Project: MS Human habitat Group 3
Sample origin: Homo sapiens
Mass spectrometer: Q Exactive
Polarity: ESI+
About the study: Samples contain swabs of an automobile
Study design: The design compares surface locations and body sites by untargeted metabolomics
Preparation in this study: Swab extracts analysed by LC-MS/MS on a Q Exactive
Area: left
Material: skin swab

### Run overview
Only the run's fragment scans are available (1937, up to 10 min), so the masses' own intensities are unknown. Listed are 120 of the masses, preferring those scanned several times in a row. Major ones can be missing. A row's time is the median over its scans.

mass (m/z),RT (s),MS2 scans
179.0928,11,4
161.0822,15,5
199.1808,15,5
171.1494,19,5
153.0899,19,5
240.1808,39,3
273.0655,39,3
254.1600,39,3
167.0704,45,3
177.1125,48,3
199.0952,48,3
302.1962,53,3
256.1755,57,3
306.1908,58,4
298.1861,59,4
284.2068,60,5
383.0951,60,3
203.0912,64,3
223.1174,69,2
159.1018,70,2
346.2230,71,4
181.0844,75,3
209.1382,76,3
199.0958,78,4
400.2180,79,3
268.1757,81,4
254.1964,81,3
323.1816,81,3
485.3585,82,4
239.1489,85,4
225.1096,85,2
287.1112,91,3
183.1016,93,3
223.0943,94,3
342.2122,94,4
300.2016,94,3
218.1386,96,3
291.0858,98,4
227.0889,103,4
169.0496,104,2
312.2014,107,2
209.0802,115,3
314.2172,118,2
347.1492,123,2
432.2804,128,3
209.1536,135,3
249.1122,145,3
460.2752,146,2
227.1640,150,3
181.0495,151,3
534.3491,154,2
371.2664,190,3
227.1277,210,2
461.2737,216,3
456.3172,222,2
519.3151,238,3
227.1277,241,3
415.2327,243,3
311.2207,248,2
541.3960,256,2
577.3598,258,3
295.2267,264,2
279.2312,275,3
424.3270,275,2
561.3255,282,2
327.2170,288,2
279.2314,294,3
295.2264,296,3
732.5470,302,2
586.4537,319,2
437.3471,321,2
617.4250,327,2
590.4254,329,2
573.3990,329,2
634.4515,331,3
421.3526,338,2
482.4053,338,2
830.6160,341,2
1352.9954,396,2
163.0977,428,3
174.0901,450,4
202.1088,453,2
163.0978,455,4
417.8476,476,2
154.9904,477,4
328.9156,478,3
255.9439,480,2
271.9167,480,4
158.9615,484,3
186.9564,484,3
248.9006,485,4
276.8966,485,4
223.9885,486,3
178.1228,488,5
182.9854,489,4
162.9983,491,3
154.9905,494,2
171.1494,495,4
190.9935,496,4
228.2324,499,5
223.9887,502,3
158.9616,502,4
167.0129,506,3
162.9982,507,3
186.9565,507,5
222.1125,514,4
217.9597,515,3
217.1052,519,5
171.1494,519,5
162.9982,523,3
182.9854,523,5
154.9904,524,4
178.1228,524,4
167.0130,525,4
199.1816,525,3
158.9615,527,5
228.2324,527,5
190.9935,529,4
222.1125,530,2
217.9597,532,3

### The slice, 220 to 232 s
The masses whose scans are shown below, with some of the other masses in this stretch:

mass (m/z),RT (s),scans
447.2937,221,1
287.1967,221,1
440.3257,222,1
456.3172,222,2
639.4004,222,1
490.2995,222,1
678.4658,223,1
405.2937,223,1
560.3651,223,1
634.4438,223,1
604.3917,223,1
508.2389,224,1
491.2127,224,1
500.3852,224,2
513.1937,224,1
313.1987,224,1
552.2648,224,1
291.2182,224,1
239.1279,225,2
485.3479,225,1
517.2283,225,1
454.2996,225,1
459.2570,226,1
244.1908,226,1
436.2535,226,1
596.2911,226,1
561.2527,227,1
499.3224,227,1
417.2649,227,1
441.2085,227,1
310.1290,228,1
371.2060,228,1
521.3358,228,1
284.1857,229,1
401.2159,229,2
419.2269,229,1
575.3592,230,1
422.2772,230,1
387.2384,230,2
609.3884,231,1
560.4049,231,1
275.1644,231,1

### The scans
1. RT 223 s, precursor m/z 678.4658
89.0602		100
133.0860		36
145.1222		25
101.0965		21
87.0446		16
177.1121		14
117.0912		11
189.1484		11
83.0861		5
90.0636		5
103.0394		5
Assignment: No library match. No formula scored well. Low-mass fragments fit 145.1222 C8H17O2+, 117.0912 C6H13O2+, 101.0965 C6H13O+, 89.0602 C4H9O2+, 87.0446 C4H7O2+. Commonly read as 89.0602 (polyethylene glycol unit), though other structures fit.

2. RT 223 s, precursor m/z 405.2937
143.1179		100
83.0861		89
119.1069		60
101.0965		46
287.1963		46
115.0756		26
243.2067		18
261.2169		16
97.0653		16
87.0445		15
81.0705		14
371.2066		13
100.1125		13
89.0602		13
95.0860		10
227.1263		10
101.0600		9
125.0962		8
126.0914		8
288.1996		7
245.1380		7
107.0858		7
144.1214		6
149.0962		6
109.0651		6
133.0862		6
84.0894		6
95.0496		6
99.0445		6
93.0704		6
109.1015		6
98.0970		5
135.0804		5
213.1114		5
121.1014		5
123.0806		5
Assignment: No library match. No formula scored well. Low-mass fragments fit 143.1179 C7H15N2O+, 119.1069 C6H15O2+, 115.0756 C6H11O2+, 101.0965 C6H13O+, 83.0861 C6H11+.

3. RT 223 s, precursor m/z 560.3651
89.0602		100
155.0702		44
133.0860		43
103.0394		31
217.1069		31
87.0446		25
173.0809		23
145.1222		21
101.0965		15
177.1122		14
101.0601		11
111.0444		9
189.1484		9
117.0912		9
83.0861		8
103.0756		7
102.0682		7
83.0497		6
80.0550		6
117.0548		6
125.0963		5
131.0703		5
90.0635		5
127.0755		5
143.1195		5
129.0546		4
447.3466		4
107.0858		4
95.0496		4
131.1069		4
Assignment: Ion formula probably C25H54NO12+. The call may need more than this one scan.

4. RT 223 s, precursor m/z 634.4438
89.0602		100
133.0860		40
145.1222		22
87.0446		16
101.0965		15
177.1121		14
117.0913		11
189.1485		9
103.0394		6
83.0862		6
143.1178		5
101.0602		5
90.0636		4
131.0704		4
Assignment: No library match. No formula scored well. Low-mass fragments fit 145.1222 C8H17O2+, 117.0913 C6H13O2+, 101.0965 C6H13O+, 89.0602 C4H9O2+, 87.0446 C4H7O2+. Commonly read as 89.0602 (polyethylene glycol unit), though other structures fit.

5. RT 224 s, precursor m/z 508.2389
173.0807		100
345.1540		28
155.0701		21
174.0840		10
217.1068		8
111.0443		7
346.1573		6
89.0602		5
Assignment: Fragment formulas: 345.1540 C16H25O8+, 217.1068 C10H17O5+, 173.0807 C8H13O4+, 155.0701 C8H11O3+, 111.0443 C6H7O2+, 89.0602 C4H9O2+. Ion C22H38NO12+, likely [M+NH4]+ of C22H34O12; structure open. Class: Carboxylic acids and derivatives.
Candidates for C22H34O12 [M+NH4]+, with the chance of each: O=C(O)CCCCC(=O)OCCOC(=O)CCCCC(=O)OCCOC(=O)CCCCC(=O)O (in silico) 0.19; bis[2-[2-(4-oxobutanoyloxy)ethoxy]ethyl] hexanedioate, O=CCCC(=O)OCCOCCOC(=O)CCCCC(=O)OCCOCCOC(=O)CCC=O 0.03; something else 0.78

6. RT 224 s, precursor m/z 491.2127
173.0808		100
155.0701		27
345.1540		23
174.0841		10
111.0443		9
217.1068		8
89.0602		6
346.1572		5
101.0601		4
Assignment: Comes out with scan 5, and together they fit one molecule, C22H34O12, as [M+NH4]+ there and [M+H]+ here. That would make the ion C22H35O12+.
Candidates for C22H34O12 [M+H]+, with the chance of each: O=C(O)CCCCC(=O)OCCOC(=O)CCCCC(=O)OCCOC(=O)CCCCC(=O)O (in silico) 0.19; something else 0.81

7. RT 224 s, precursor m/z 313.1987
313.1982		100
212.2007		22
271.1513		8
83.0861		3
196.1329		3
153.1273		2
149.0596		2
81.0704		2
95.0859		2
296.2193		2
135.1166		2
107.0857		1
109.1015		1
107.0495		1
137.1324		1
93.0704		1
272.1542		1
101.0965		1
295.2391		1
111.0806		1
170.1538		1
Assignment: Ion formula probably C15H30NaO5+. This ion alone may not settle the call.

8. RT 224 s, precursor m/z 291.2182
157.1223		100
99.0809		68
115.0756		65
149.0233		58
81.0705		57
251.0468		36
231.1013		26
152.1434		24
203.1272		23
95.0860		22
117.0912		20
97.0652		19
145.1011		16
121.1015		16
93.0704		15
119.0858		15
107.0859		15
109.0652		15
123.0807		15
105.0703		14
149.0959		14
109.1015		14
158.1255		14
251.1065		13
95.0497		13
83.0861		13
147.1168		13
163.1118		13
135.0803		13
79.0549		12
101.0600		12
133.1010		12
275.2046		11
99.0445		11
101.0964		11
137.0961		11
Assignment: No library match. No formula scored well. Low-mass fragments fit 157.1223 C9H17O2+, 152.1434 C10H18N+, 115.0756 C6H11O2+, 99.0809 C6H11O+, 81.0705 C6H9+.

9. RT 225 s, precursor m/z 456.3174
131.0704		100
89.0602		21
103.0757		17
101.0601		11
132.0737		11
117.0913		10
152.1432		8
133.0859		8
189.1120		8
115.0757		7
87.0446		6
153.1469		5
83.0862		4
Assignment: Ion C21H46NO9+, likely [M+NH4]+ of C21H42O9; structure open. Class: Organooxygen compounds. A better scan would help confirm this.
Candidates for C21H42O9 [M+NH4]+, with the chance of each: CC(O)COC(C)COC(C)COC(C)COC(C)COC(C)COC(C)C(=O)O (in silico) 0.15; CC(O)COC(C)COC(C)COC(C)COC(C)COC(C)COCCC(=O)O 0.06; something else 0.79

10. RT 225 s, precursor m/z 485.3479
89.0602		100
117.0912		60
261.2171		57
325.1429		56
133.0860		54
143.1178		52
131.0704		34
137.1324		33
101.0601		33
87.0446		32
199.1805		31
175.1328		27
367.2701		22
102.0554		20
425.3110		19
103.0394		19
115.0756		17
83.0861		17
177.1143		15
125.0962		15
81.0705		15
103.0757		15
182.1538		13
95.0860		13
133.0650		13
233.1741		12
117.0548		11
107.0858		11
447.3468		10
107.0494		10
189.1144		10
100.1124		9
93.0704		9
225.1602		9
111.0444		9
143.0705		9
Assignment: Ion formula probably C27H49O7+. The call may need more than this one scan.
Candidates for C27H48O7 [M+H]+, with the chance of each: CCCCCCCCCc1ccc(OCCOCCOCCOCCOCCOCCO)cc1 0.07; CCCCCCC(C)(C)c1ccc(OCCOCCOCCOCCOCCOCCO)cc1 0.06; something else 0.87

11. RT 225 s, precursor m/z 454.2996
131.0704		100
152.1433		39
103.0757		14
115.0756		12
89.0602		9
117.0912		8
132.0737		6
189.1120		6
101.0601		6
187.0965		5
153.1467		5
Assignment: Assigned product ions: 152.1433 C10H18N+, 131.0704 C6H11O3+, 115.0756 C6H11O2+, 103.0757 C5H11O2+. Ion formula probably C21H44NO9+.

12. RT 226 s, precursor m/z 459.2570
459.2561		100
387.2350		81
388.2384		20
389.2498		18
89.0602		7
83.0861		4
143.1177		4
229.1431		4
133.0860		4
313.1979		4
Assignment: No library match. No formula scored well. Low-mass fragments fit 89.0602 C4H9O2+, 83.0861 C6H11+.

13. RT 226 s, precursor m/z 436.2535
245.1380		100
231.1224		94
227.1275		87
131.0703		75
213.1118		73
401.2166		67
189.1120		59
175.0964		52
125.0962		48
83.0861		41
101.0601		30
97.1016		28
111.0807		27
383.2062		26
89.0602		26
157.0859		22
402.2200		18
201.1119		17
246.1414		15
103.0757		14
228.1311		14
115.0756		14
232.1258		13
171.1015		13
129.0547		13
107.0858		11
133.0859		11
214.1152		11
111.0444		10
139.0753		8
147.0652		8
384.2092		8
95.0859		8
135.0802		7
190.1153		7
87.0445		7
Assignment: Ion formula probably C20H38NO9+.

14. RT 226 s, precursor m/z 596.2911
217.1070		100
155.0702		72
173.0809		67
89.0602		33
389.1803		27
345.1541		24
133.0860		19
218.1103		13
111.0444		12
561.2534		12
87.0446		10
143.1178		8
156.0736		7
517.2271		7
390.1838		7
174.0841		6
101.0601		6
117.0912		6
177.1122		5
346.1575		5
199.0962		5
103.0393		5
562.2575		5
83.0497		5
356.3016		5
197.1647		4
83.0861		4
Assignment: Fragments: 217.1070 C10H17O5+, 173.0809 C8H13O4+, 155.0702 C8H11O3+. Ion C26H46NO14+, likely [M+NH4]+ of C26H42O14; structure open. Class: Carboxylic acids and derivatives.
Candidates for C26H42O14 [M+NH4]+, with the chance of each: O=C(O)CCCCC(=O)OCCOCCOC(=O)CCCCC(=O)OCCOCCOC(=O)CCCCC(=O)O (in silico) 0.19; something else 0.81

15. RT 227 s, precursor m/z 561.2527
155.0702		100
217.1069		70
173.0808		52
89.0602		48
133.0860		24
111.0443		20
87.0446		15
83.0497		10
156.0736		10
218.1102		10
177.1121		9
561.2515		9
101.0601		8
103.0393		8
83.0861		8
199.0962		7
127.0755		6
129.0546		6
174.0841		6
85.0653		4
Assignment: Appears at about the same time as scan 14, and the two masses fit one molecule, C26H42O14, as [M+NH4]+ there and [M+H-H2O]+ here. From this scan alone: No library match. Formula candidates: C26H41O13+, score 0.34. Low-mass fragments fit 155.0702 C8H11O3+, 111.0443 C6H7O2+, 89.0602 C4H9O2+, 87.0446 C4H7O2+, 83.0497 C5H7O+. Commonly read as 89.0602 (polyethylene glycol unit), though other structures fit.

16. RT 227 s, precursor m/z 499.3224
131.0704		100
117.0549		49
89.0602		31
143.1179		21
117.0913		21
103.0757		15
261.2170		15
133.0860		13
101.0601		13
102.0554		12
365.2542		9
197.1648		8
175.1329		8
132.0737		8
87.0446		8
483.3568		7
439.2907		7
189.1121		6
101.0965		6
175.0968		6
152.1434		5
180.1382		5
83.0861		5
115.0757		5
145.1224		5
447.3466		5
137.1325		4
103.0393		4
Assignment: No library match. No formula scored well. Low-mass fragments fit 143.1179 C7H15N2O+, 131.0704 C6H11O3+, 117.0913 C6H13O2+, 117.0549 C5H9O3+, 89.0602 C4H9O2+. Commonly read as 89.0602 (polyethylene glycol unit), though other structures fit.

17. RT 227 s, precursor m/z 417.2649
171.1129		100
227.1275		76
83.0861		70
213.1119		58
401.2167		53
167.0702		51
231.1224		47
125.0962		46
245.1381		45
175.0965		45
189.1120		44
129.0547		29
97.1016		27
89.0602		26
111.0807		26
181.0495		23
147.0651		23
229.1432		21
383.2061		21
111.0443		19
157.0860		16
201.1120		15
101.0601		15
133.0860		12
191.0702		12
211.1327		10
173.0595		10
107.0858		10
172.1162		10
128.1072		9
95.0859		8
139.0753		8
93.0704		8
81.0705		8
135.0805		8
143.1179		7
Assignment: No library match. No formula scored well. Low-mass fragments fit 171.1129 C8H15N2O2+, 129.0547 C6H9O3+, 125.0962 C8H13O+, 97.1016 C7H13+, 83.0861 C6H11+.

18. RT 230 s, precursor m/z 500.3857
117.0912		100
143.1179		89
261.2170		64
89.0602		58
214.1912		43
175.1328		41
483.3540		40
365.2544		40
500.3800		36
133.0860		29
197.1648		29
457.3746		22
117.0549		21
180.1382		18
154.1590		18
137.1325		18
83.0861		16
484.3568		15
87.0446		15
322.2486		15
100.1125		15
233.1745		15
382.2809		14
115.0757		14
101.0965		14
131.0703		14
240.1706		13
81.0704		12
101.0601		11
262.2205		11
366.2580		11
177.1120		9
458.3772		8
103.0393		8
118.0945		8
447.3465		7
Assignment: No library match. No formula scored well. Low-mass fragments fit 154.1590 C10H20N+, 143.1179 C7H15N2O+, 117.0912 C6H13O2+, 117.0549 C5H9O3+, 89.0602 C4H9O2+. Commonly read as 89.0602 (polyethylene glycol unit), though other structures fit.

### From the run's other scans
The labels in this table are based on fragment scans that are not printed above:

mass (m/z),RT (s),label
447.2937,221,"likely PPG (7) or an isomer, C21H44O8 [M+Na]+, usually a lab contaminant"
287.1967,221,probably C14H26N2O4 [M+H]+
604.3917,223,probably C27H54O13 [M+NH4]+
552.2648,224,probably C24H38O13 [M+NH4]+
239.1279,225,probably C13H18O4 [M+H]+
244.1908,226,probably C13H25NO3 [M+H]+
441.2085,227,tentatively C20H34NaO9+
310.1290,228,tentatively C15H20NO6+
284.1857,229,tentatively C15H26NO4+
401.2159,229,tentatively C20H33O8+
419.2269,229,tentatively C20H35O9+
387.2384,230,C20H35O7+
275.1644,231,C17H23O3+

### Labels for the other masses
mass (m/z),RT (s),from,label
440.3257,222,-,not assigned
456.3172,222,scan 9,probably C21H42O9 [M+NH4]+
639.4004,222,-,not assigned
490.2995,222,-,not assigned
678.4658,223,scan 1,not assigned
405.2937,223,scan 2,not assigned
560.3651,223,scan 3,tentatively C25H54NO12+
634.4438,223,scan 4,not assigned
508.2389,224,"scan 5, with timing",probably [M+NH4]+ of the molecule that gives 491.2127 (C22H34O12)
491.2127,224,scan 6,probably C22H34O12 [M+H]+
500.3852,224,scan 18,not assigned
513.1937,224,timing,probably [M+Na]+ of the molecule that gives 491.2127 (C22H34O12)
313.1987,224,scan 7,tentatively C15H30NaO5+
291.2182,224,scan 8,not assigned
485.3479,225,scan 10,tentatively C27H49O7+
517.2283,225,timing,probably [M+H-H2O]+ of the molecule that gives 552.2648 (C24H38O13)
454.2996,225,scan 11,tentatively C21H44NO9+
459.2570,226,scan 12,not assigned
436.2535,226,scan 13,tentatively C20H38NO9+
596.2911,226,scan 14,probably C26H42O14 [M+NH4]+
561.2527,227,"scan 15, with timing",probably [M+H-H2O]+ of the molecule that gives 596.2911 (C26H42O14)
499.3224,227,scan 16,not assigned
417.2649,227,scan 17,not assigned
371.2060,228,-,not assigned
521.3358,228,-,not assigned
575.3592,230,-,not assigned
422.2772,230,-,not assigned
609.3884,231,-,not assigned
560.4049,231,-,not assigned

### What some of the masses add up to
- At 224 s, 3 masses probably come from one molecule, C22H34O12: 491.2127 [M+H]+, 513.1937 [M+Na]+ and 508.2389 [M+NH4]+.
- At 224 s, 2 masses probably come from one molecule, C24H38O13: 552.2648 [M+NH4]+ and 517.2283 [M+H-H2O]+.
- At 226 s, 2 masses probably come from one molecule, C26H42O14: 596.2911 [M+NH4]+ and 561.2527 [M+H-H2O]+.